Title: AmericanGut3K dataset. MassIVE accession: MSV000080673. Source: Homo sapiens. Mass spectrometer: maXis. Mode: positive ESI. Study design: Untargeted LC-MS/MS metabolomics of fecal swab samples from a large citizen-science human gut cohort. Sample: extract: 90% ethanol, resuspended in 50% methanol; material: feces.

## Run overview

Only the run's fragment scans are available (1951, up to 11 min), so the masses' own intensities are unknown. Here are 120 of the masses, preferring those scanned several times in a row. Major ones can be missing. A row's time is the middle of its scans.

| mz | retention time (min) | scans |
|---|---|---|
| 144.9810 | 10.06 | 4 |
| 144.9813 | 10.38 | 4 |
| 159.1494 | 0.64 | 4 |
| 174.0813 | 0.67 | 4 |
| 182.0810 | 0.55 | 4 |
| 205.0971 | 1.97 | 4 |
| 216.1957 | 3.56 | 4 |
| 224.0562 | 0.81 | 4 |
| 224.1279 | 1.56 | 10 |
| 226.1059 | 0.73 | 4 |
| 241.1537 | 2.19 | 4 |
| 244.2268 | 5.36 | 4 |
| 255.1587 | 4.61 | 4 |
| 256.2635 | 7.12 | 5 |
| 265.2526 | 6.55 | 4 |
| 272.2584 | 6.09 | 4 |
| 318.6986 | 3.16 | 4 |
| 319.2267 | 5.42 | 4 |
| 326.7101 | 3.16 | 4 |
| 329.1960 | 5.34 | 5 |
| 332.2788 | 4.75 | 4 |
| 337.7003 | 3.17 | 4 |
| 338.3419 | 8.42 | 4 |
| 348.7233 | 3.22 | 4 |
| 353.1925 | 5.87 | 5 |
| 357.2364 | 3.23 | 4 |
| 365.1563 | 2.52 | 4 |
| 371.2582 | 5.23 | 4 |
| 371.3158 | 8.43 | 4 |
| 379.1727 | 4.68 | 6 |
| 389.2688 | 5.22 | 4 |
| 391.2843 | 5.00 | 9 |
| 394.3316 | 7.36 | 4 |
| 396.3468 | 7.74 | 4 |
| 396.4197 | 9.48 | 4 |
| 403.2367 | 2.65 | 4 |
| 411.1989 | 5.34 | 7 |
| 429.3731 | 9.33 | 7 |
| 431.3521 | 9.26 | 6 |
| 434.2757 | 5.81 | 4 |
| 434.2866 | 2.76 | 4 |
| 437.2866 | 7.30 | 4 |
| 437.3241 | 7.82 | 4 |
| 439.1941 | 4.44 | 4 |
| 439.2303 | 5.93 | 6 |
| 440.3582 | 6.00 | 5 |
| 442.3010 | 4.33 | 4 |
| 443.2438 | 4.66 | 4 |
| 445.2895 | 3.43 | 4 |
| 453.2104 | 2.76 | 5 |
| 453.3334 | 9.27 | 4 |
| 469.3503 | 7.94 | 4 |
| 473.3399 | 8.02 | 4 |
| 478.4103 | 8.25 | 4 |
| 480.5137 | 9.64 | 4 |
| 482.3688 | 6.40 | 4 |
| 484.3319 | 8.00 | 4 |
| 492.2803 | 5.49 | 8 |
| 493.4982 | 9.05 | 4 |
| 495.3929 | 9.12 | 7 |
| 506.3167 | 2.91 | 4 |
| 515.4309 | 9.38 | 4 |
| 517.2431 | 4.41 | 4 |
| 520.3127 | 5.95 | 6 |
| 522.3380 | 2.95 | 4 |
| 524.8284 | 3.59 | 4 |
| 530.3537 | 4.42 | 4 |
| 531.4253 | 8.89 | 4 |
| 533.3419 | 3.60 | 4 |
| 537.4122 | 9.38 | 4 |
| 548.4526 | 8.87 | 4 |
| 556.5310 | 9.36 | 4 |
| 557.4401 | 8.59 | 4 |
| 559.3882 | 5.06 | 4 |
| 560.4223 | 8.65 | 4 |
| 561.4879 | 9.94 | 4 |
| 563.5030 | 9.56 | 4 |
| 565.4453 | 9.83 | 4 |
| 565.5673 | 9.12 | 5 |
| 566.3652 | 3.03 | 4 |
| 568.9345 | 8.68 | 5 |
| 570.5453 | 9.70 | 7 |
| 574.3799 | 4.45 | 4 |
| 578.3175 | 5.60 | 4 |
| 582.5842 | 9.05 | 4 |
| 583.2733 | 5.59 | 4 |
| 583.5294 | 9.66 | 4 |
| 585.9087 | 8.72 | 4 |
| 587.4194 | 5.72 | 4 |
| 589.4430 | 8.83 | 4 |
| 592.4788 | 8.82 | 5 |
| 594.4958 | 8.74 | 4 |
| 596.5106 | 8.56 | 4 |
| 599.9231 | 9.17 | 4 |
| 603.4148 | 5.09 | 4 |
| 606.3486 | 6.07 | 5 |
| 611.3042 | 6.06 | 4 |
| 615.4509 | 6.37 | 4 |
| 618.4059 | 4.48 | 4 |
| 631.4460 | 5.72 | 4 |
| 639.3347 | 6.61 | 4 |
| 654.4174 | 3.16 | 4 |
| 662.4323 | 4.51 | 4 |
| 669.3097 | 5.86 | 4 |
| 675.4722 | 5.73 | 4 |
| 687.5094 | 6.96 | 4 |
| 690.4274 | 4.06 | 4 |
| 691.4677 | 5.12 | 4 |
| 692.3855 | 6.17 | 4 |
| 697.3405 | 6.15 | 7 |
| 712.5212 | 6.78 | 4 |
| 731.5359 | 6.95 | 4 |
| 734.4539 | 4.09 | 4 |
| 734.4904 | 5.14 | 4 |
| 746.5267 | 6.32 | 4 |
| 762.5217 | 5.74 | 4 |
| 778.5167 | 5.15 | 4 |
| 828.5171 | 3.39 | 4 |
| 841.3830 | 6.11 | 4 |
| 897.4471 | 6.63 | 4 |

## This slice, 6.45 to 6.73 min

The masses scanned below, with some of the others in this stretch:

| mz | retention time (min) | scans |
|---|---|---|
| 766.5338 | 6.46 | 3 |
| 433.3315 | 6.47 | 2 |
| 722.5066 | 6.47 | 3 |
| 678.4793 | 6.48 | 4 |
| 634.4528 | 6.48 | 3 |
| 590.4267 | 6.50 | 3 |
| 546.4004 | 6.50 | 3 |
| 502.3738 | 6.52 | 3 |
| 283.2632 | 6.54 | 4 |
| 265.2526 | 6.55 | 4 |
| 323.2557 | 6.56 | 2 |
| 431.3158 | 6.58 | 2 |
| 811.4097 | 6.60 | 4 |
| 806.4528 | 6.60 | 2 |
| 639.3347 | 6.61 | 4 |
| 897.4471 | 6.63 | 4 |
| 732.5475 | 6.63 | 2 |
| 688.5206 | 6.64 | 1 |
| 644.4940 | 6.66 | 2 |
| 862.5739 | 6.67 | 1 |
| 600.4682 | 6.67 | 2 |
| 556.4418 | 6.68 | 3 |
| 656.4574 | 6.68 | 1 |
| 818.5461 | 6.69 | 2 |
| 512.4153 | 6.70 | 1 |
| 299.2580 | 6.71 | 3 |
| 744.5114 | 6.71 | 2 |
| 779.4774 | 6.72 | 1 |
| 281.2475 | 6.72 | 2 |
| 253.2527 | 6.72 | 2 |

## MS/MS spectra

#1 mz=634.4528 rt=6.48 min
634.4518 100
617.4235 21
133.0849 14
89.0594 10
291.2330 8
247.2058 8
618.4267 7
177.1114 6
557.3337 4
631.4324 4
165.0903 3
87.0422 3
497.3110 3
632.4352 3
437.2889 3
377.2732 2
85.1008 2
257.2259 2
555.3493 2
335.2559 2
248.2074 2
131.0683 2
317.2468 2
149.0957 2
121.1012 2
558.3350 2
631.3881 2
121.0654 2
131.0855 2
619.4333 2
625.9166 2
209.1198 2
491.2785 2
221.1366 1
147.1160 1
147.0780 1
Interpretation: Tentatively Nonoxynol-9, CCCCCCCCCc1ccc(OCCOCCOCCOCCOCCOCCOCCOCCOCCO)cc1 (C33H60O10, [M+NH4]+). (p = 0.50). Likely class: Phenol ethers.
Structure candidates for C33H60O10 [M+NH4]+, most likely first:
- 50% Nonoxynol-9, CCCCCCCCCc1ccc(OCCOCCOCCOCCOCCOCCOCCOCCOCCO)cc1
- 7% CCC(C)CCC(CC)c1ccc(OCCOCCOCCOCCOCCOCCOCCOCCOCCO)cc1
- 6% CCC(C)CC(C)(CC)c1ccc(OCCOCCOCCOCCOCCOCCOCCOCCOCCO)cc1
- 5% CCCCCCC(C)(C)c1ccc(OCCOCCOCCOCCOCCOCCOCCOCCOCCO)cc1
- 32% other
Peak formulas, by exact mass:
- 85.1008: C6H13+
- 89.0594: C4H9O2+
- 121.0654: C8H9O+
- 121.1012: C9H13+
- 131.0855: C10H11+
- 133.0849: C6H13O3+
- 147.1160: C11H15+
- 149.0957: C10H13O+
- 165.0903: C10H13O2+
- 221.1366: C10H21O5+
- 247.2058: C17H27O+
- 257.2259: C19H29+
- 291.2330: C19H31O2+
- 317.2468: C21H33O2+
- 335.2559: C21H35O3+
- 617.4235: C33H61O10+ (NH3 lost)
- 634.4518: precursor

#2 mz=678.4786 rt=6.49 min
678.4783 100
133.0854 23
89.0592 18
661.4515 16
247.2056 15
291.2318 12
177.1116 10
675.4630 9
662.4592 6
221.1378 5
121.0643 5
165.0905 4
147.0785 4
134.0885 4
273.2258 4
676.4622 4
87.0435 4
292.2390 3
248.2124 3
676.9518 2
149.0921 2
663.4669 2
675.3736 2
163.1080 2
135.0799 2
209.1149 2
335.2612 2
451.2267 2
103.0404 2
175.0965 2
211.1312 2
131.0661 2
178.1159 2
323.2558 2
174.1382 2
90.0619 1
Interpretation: [M+NH4]+ of C35H64O11; a weak lead is CCCCCCCCCc1ccc(OCCOCCOCCOCCOCCOCCOCCOCCOCCOCCO)cc1 or something close to it. (p = 0.50).
Structure candidates for C35H64O11 [M+NH4]+, most likely first:
- 27% CCCCCCCCCc1ccc(OCCOCCOCCOCCOCCOCCOCCOCCOCCOCCO)cc1
- 16% CCCCCCC(C)(C)c1ccc(OCCOCCOCCOCCOCCOCCOCCOCCOCCOCCO)cc1
- 4% CC(C)CC(C)CC(C)c1ccc(OCCOCCOCCOCCOCCOCCOCCOCCOCCOCCO)cc1
- 53% other
Peak formulas, by exact mass:
- 87.0435: C4H7O2+
- 89.0592: C4H9O2+
- 121.0643: C8H9O+
- 133.0854: C6H13O3+
- 135.0799: C9H11O+
- 165.0905: C10H13O2+
- 175.0965: C8H15O4+
- 211.1312: C12H19O3+
- 221.1378: C10H21O5+
- 247.2056: C17H27O+
- 248.2124: C17H28O+•
- 291.2318: C19H31O2+
- 292.2390: C19H32O2+•
- 323.2558: C20H35O3+
- 661.4515: C35H65O11+ (NH3 lost)
- 678.4783: precursor

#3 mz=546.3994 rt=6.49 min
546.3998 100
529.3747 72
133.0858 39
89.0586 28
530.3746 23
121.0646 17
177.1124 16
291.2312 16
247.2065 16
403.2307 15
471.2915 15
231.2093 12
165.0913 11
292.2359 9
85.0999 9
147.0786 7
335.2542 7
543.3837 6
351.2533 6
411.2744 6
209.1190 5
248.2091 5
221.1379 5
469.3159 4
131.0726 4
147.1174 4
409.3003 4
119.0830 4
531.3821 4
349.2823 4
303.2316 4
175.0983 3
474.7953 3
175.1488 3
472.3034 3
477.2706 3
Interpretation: Ion C29H56NO8+, likely [M+NH4]+ of C29H52O8; structure open. (p = 0.88).
Structure candidates for C29H52O8 [M+NH4]+, most likely first:
- 21% CCCCCCC(C)(C)c1ccc(OCCOCCOCCOCCOCCOCCOCCO)cc1
- 12% CCCCCCCCCc1ccc(OCCOCCOCCOCCOCCOCCOCCO)cc1
- 67% other
Peak formulas, by exact mass:
- 121.0646: C8H9O+
- 147.1174: C11H15+
- 165.0913: C10H13O2+
- 175.1488: C13H19+
- 231.2093: C17H27+
- 247.2065: C17H27O+
- 291.2312: C19H31O2+
- 403.2307: C20H35O8+ (C9H21N lost)
- 469.3159: C26H45O7+
- 529.3747: C29H53O8+ (NH3 lost)

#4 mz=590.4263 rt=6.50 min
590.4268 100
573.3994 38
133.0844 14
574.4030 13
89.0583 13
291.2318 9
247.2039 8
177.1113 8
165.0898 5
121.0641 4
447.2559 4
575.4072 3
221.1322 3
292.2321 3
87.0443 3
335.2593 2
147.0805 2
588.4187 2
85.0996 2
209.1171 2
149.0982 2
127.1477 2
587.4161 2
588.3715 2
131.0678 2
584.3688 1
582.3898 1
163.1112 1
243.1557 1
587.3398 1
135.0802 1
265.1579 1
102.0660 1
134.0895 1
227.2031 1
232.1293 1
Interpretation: Ion C31H60NO9+, likely [M+NH4]+ of C31H56O9; structure open. (p = 0.78).
Structure candidates for C31H56O9 [M+NH4]+, most likely first:
- 19% CCCCCCC(C)(C)c1ccc(OCCOCCOCCOCCOCCOCCOCCOCCO)cc1
- 18% CCCCCCCCCc1ccc(OCCOCCOCCOCCOCCOCCOCCOCCO)cc1
- 63% other
Peak formulas, by exact mass:
- 87.0443: C4H7O2+
- 121.0641: C8H9O+
- 127.1477: C9H19+
- 147.0805: C10H11O+
- 165.0898: C10H13O2+
- 209.1171: C12H17O3+
- 221.1322: C17H17+
- 247.2039: C17H27O+
- 291.2318: C19H31O2+
- 447.2559: C22H39O9+ (C9H21N lost)
- 573.3994: C31H57O9+ (NH3 lost)
- 590.4268: precursor

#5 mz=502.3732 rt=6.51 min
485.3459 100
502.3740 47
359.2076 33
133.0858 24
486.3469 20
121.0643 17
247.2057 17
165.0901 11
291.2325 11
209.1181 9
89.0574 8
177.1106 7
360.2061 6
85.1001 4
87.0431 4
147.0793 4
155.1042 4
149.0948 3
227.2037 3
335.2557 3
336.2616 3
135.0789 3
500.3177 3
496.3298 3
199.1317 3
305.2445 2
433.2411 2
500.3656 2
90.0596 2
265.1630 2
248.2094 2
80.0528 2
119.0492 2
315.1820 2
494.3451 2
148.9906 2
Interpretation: Ion C27H52NO7+, likely [M+NH4]+ of C27H48O7; structure open. (p = 0.87).
Structure candidates for C27H48O7 [M+NH4]+, most likely first:
- 13% CCCCCCC(C)(C)c1ccc(OCCOCCOCCOCCOCCOCCO)cc1
- 12% CCCCCCCCCc1ccc(OCCOCCOCCOCCOCCOCCO)cc1
- 75% other
Peak formulas, by exact mass:
- 85.1001: C6H13+
- 87.0431: C4H7O2+
- 121.0643: C8H9O+
- 147.0793: C10H11O+
- 165.0901: C10H13O2+
- 209.1181: C12H17O3+
- 247.2057: C17H27O+
- 359.2076: C18H31O7+ (C9H21N lost)
- 485.3459: C27H49O7+ (NH3 lost)
- 502.3740: precursor

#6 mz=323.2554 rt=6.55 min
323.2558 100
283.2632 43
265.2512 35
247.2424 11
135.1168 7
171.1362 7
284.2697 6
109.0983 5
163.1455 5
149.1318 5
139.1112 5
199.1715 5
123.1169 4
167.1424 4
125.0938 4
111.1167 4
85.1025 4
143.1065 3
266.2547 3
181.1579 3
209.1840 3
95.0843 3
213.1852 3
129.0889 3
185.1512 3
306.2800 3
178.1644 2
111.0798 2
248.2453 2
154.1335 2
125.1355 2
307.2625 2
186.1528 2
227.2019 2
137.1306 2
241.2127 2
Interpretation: Ion formula probably C18H36NaO3+. (p = 0.85).
Peak formulas, by exact mass:
- 95.0843: C7H11+
- 111.0798: C7H11O+
- 111.1167: C8H15+
- 123.1169: C9H15+
- 125.0938: C6H14NaO+ (C12H22O2 lost)
- 135.1168: C10H15+
- 139.1112: C9H15O+
- 143.1065: C8H15O2+ (C10H21NaO lost)
- 149.1318: C11H17+
- 167.1424: C11H19O+
- 181.1579: C12H21O+
- 213.1852: C13H25O2+ (C5H11NaO lost)
- 247.2424: C18H31+
- 283.2632: C18H35O2+ (HNaO lost)
- 323.2558: precursor

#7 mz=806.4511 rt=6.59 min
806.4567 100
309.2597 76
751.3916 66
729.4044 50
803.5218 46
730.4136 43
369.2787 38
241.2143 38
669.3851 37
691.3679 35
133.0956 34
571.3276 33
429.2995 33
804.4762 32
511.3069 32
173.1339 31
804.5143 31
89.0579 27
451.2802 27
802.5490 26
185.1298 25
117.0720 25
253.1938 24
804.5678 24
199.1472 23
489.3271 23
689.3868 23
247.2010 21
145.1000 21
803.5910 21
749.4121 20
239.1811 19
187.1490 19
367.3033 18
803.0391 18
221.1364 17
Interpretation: Ion formula probably C39H68NO16+. This scan alone may not settle the call.

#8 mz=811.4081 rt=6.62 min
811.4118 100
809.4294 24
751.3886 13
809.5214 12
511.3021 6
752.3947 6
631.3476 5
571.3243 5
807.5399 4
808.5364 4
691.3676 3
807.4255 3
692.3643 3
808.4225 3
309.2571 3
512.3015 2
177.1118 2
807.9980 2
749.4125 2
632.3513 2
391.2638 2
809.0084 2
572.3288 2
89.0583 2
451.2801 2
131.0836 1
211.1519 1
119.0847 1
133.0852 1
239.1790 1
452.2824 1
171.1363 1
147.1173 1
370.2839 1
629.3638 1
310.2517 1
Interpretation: Ion formula probably C39H64NaO16+. This scan alone may not settle the call.

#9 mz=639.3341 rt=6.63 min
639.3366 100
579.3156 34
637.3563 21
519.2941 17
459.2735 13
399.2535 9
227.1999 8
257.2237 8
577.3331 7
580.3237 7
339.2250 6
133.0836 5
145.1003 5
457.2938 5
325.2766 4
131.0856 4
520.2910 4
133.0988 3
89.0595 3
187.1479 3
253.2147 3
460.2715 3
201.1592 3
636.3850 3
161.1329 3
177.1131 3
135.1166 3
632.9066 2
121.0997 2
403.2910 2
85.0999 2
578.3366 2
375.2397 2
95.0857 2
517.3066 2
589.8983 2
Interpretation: Ion formula probably C31H52NaO12+. This scan alone may not settle the call. (p = 0.75).
Peak formulas, by exact mass:
- 89.0595: C4H9O2+
- 95.0857: C7H11+
- 131.0856: C10H11+
- 135.1166: C10H15+
- 145.1003: C11H13+
- 161.1329: C12H17+
- 187.1479: C14H19+
- 227.1999: C14H27O2+
- 459.2735: C25H40NaO6+ (C6H12O6 lost)
- 577.3331: C30H50NaO9+ (CH2O3 lost)
- 639.3366: precursor

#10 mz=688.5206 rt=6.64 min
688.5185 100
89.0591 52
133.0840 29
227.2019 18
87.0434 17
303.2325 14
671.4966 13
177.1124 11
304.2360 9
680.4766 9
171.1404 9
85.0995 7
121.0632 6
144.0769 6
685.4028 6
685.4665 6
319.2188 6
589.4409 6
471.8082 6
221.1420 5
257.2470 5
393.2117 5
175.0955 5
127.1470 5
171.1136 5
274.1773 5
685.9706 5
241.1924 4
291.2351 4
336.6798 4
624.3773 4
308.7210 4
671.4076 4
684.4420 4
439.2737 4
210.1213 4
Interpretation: Ion C34H74NO12+, likely [M+NH4]+ of C34H70O12; structure open. This scan alone may not settle the call. (p = 0.70).
Structure candidates for C34H70O12 [M+NH4]+, most likely first:
- 28% CCCCCCCCCCCCOCCOCCOCCOCCOCCOCCOCCOCCOCCOCCOCCO
- 5% CCCCCCOCCOCCOCCOCCOCCOCCOCCOCCOCCOCCOCCOCCCCCC
- 3% CCCCCCCCCOCCOCCOCCOCCOCCOCCOCCOCCOCCOCCOCCOCCC
- 64% other
Peak formulas, by exact mass:
- 87.0434: C4H7O2+
- 89.0591: C4H9O2+
- 127.1470: C9H19+
- 175.0955: C8H15O4+
- 221.1420: C13H19NO2+•
- 257.2470: C16H33O2+
- 303.2325: C20H31O2+
- 671.4966: C34H71O12+ (NH3 lost)
- 688.5185: precursor

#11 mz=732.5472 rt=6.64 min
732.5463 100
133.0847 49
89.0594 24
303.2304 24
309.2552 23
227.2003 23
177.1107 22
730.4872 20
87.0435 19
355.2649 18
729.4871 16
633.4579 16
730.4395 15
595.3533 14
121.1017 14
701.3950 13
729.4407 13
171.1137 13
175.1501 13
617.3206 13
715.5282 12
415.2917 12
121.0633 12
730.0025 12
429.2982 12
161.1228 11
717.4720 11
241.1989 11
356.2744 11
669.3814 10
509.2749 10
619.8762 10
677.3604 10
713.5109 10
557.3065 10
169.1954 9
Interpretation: Ion C36H78NO13+, likely [M+NH4]+ of C36H74O13; structure open.

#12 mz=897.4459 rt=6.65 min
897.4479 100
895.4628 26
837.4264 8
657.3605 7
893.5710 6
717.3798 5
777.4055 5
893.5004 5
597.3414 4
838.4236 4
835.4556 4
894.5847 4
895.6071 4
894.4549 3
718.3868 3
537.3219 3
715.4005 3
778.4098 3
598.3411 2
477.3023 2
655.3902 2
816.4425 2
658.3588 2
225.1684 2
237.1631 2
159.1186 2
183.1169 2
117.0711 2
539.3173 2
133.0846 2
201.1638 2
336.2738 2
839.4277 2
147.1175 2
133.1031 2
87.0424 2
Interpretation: Ion formula probably C43H70NaO18+. This scan alone may not settle the call.

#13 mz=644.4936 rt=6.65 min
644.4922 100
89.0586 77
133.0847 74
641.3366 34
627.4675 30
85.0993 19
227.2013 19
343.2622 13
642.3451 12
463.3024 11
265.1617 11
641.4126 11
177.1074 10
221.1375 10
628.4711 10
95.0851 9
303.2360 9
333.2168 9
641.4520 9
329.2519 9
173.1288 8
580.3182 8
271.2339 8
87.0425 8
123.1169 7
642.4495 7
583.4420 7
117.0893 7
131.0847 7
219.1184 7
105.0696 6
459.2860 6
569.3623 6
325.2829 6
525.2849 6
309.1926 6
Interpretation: [M+NH4]+ of C32H66O11; a weak lead is CCCCCCCCCCCCOCCOCCOCCOCCOCCOCCOCCOCCOCCOCCO or something close to it. (p = 0.68). Likely class: Organooxygen compounds.
Peak formulas, by exact mass:
- 89.0586: C4H9O2+
- 95.0851: C7H11+
- 105.0696: C8H9+
- 123.1169: C9H15+
- 131.0847: C10H11+
- 133.0847: C6H13O3+
- 221.1375: C10H21O5+
- 227.2013: C14H27O2+
- 343.2622: C23H35O2+
- 583.4420: C30H63O10+ (C2H7NO lost)
- 627.4675: C32H67O11+ (NH3 lost)
- 644.4922: precursor

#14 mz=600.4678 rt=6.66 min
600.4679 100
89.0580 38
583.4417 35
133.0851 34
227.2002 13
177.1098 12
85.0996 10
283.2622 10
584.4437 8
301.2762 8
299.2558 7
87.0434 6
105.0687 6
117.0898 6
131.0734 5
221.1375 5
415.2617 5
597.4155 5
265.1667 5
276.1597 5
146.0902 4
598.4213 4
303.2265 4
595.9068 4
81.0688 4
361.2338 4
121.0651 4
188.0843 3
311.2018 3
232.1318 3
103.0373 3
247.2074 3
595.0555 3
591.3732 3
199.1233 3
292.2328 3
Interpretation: Composition C30H66NO10+; not identified further. (p = 1.00).
Peak formulas, by exact mass:
- 81.0688: C6H9+
- 87.0434: C4H7O2+
- 105.0687: C8H9+
- 117.0898: C6H13O2+
- 121.0651: C8H9O+
- 133.0851: C6H13O3+
- 221.1375: C10H21O5+
- 227.2002: C14H27O2+
- 232.1318: C14H18NO2+
- 265.1667: C15H23NO3+•
- 276.1597: C16H22NO3+
- 283.2622: C18H35O2+
- 299.2558: C18H35O3+
- 301.2762: C21H35N+•
- 311.2018: C21H27O2+
- 583.4417: C30H63O10+ (NH3 lost)
- 600.4679: precursor

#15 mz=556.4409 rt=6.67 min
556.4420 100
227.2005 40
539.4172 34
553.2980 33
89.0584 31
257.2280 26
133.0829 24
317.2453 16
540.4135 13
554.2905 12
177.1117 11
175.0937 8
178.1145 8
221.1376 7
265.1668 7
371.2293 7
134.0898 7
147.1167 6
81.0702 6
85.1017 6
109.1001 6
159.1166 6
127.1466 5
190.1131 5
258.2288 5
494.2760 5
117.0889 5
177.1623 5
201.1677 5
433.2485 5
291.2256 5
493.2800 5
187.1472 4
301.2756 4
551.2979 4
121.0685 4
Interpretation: Ion C28H62NO9+, likely [M+NH4]+ of C28H58O9; structure open.

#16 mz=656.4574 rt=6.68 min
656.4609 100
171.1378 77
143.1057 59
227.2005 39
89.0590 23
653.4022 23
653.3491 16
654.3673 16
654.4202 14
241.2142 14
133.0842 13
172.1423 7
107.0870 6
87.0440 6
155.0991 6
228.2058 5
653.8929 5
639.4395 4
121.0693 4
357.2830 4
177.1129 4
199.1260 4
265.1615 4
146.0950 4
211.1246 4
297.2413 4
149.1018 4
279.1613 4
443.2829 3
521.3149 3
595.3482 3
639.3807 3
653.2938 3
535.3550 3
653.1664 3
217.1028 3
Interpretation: [M+NH4]+ of C32H62O12; a weak lead is CCCCCCCC(=O)OCCOCCOCCOCCOCCOCCOCCOCCOCCOC(=O)CCCCC or something close to it. (p = 0.52). Likely class: Fatty Acyls.
Structure candidates for C32H62O12 [M+NH4]+, most likely first:
- 41% CCCCCCCC(=O)OCCOCCOCCOCCOCCOCCOCCOCCOCCOC(=O)CCCCC
- 17% CCCCCC(=O)OCCOCCOCCOCCOCCOCCOCCOCCOCCOC(=O)C(CC)CCCC
- 4% CCCCCCCCCCCC(=O)OCCOCCOCCOCCOCCOCCOCCOCCOCCOC(C)=O
- 38% other
Peak formulas, by exact mass:
- 87.0440: C4H7O2+
- 89.0590: C4H9O2+
- 143.1057: C8H15O2+
- 171.1378: C10H19O2+
- 227.2005: C14H27O2+
- 241.2142: C15H29O2+
- 297.2413: C18H33O3+
- 443.2829: C20H43O10+
- 656.4609: precursor

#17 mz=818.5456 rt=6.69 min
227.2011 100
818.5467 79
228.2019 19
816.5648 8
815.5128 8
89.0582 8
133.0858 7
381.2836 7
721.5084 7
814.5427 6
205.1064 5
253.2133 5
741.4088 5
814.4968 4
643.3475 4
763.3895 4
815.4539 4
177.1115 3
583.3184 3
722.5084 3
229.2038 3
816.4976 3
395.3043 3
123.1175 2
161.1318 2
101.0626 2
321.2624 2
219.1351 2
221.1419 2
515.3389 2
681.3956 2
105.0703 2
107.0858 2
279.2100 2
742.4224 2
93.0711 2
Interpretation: Ion C39H80NO16+, likely [M+NH4]+ of C39H76O16; structure open. (p = 0.91).
Peak formulas, by exact mass:
- 133.0858: C6H13O3+
- 205.1064: C9H17O5+
- 227.2011: C14H27O2+
- 381.2836: C19H41O7+
- 721.5084: C38H73O12+
- 818.5467: precursor

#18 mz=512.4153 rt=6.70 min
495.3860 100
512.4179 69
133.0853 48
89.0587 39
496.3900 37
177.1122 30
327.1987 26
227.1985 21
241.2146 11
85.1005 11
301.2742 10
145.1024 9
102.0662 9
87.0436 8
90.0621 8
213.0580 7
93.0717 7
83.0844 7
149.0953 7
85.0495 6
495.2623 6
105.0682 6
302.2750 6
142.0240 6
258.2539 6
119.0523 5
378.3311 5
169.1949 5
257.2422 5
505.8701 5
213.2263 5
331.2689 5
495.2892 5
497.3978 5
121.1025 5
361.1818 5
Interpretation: [M+NH4]+ of C26H54O8; a weak lead is Dodecylheptaglycol, CCCCCCCCCCCCOCCOCCOCCOCCOCCOCCOCCO or something close to it. (p = 0.64). Likely class: Organooxygen compounds.
Peak formulas, by exact mass:
- 83.0844: C6H11+
- 85.1005: C6H13+
- 87.0436: C4H7O2+
- 89.0587: C4H9O2+
- 133.0853: C6H13O3+
- 149.0953: C10H13O+
- 169.1949: C12H25+
- 241.2146: C15H29O2+
- 327.1987: C14H31O8+ (C12H27N lost)
- 495.3860: C26H55O8+ (NH3 lost)
- 512.4179: precursor

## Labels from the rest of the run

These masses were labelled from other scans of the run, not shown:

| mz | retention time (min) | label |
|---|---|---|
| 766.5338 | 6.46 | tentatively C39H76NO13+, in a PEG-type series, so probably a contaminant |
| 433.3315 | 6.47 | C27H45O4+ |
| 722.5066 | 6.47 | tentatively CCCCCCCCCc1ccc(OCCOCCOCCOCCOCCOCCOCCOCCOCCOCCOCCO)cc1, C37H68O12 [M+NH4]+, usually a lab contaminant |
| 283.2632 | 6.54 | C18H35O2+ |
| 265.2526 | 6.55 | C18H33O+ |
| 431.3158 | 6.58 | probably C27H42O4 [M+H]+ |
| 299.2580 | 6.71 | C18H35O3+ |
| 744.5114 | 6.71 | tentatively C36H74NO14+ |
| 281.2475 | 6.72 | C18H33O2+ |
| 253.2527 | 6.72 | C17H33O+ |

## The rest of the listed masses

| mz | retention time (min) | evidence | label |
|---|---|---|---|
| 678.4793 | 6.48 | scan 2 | tentatively CCCCCCCCCc1ccc(OCCOCCOCCOCCOCCOCCOCCOCCOCCOCCO)cc1 or an isomer, C35H64O11 [M+NH4]+, usually a lab contaminant |
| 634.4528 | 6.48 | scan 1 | tentatively Nonoxynol-9, C33H60O10 [M+NH4]+, usually a lab contaminant |
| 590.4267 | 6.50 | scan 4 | probably C31H56O9 [M+NH4]+, in a PEG-type series, so probably a contaminant |
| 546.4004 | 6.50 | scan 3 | probably C29H52O8 [M+NH4]+, in a PEG-type series, so probably a contaminant |
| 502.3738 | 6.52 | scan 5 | probably C27H48O7 [M+NH4]+, in a PEG-type series, so probably a contaminant |
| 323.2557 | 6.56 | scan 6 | tentatively C18H36NaO3+ |
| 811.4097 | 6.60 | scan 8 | tentatively C39H64NaO16+ |
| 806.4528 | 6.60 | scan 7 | tentatively C39H68NO16+ |
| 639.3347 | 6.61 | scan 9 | tentatively C31H52NaO12+ |
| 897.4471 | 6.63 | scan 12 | tentatively C43H70NaO18+ |
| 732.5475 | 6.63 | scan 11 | probably C36H74O13 [M+NH4]+, in a PEG-type series, so probably a contaminant |
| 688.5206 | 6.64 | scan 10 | probably C34H70O12 [M+NH4]+, in a PEG-type series, so probably a contaminant |
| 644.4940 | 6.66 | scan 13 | tentatively CCCCCCCCCCCCOCCOCCOCCOCCOCCOCCOCCOCCOCCOCCO or an isomer, C32H66O11 [M+NH4]+, usually a lab contaminant |
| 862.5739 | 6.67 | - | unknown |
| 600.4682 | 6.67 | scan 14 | C30H66NO10+, in a PEG-type series, so probably a contaminant |
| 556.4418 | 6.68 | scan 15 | probably C28H58O9 [M+NH4]+, in a PEG-type series, so probably a contaminant |
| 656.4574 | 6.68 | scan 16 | tentatively CCCCCCCC(=O)OCCOCCOCCOCCOCCOCCOCCOCCOCCOC(=O)CCCCC or an isomer, C32H62O12 [M+NH4]+, usually a lab contaminant |
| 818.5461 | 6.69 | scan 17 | probably C39H76O16 [M+NH4]+ |
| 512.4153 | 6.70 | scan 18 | tentatively Dodecylheptaglycol or an isomer, C26H54O8 [M+NH4]+, usually a lab contaminant |
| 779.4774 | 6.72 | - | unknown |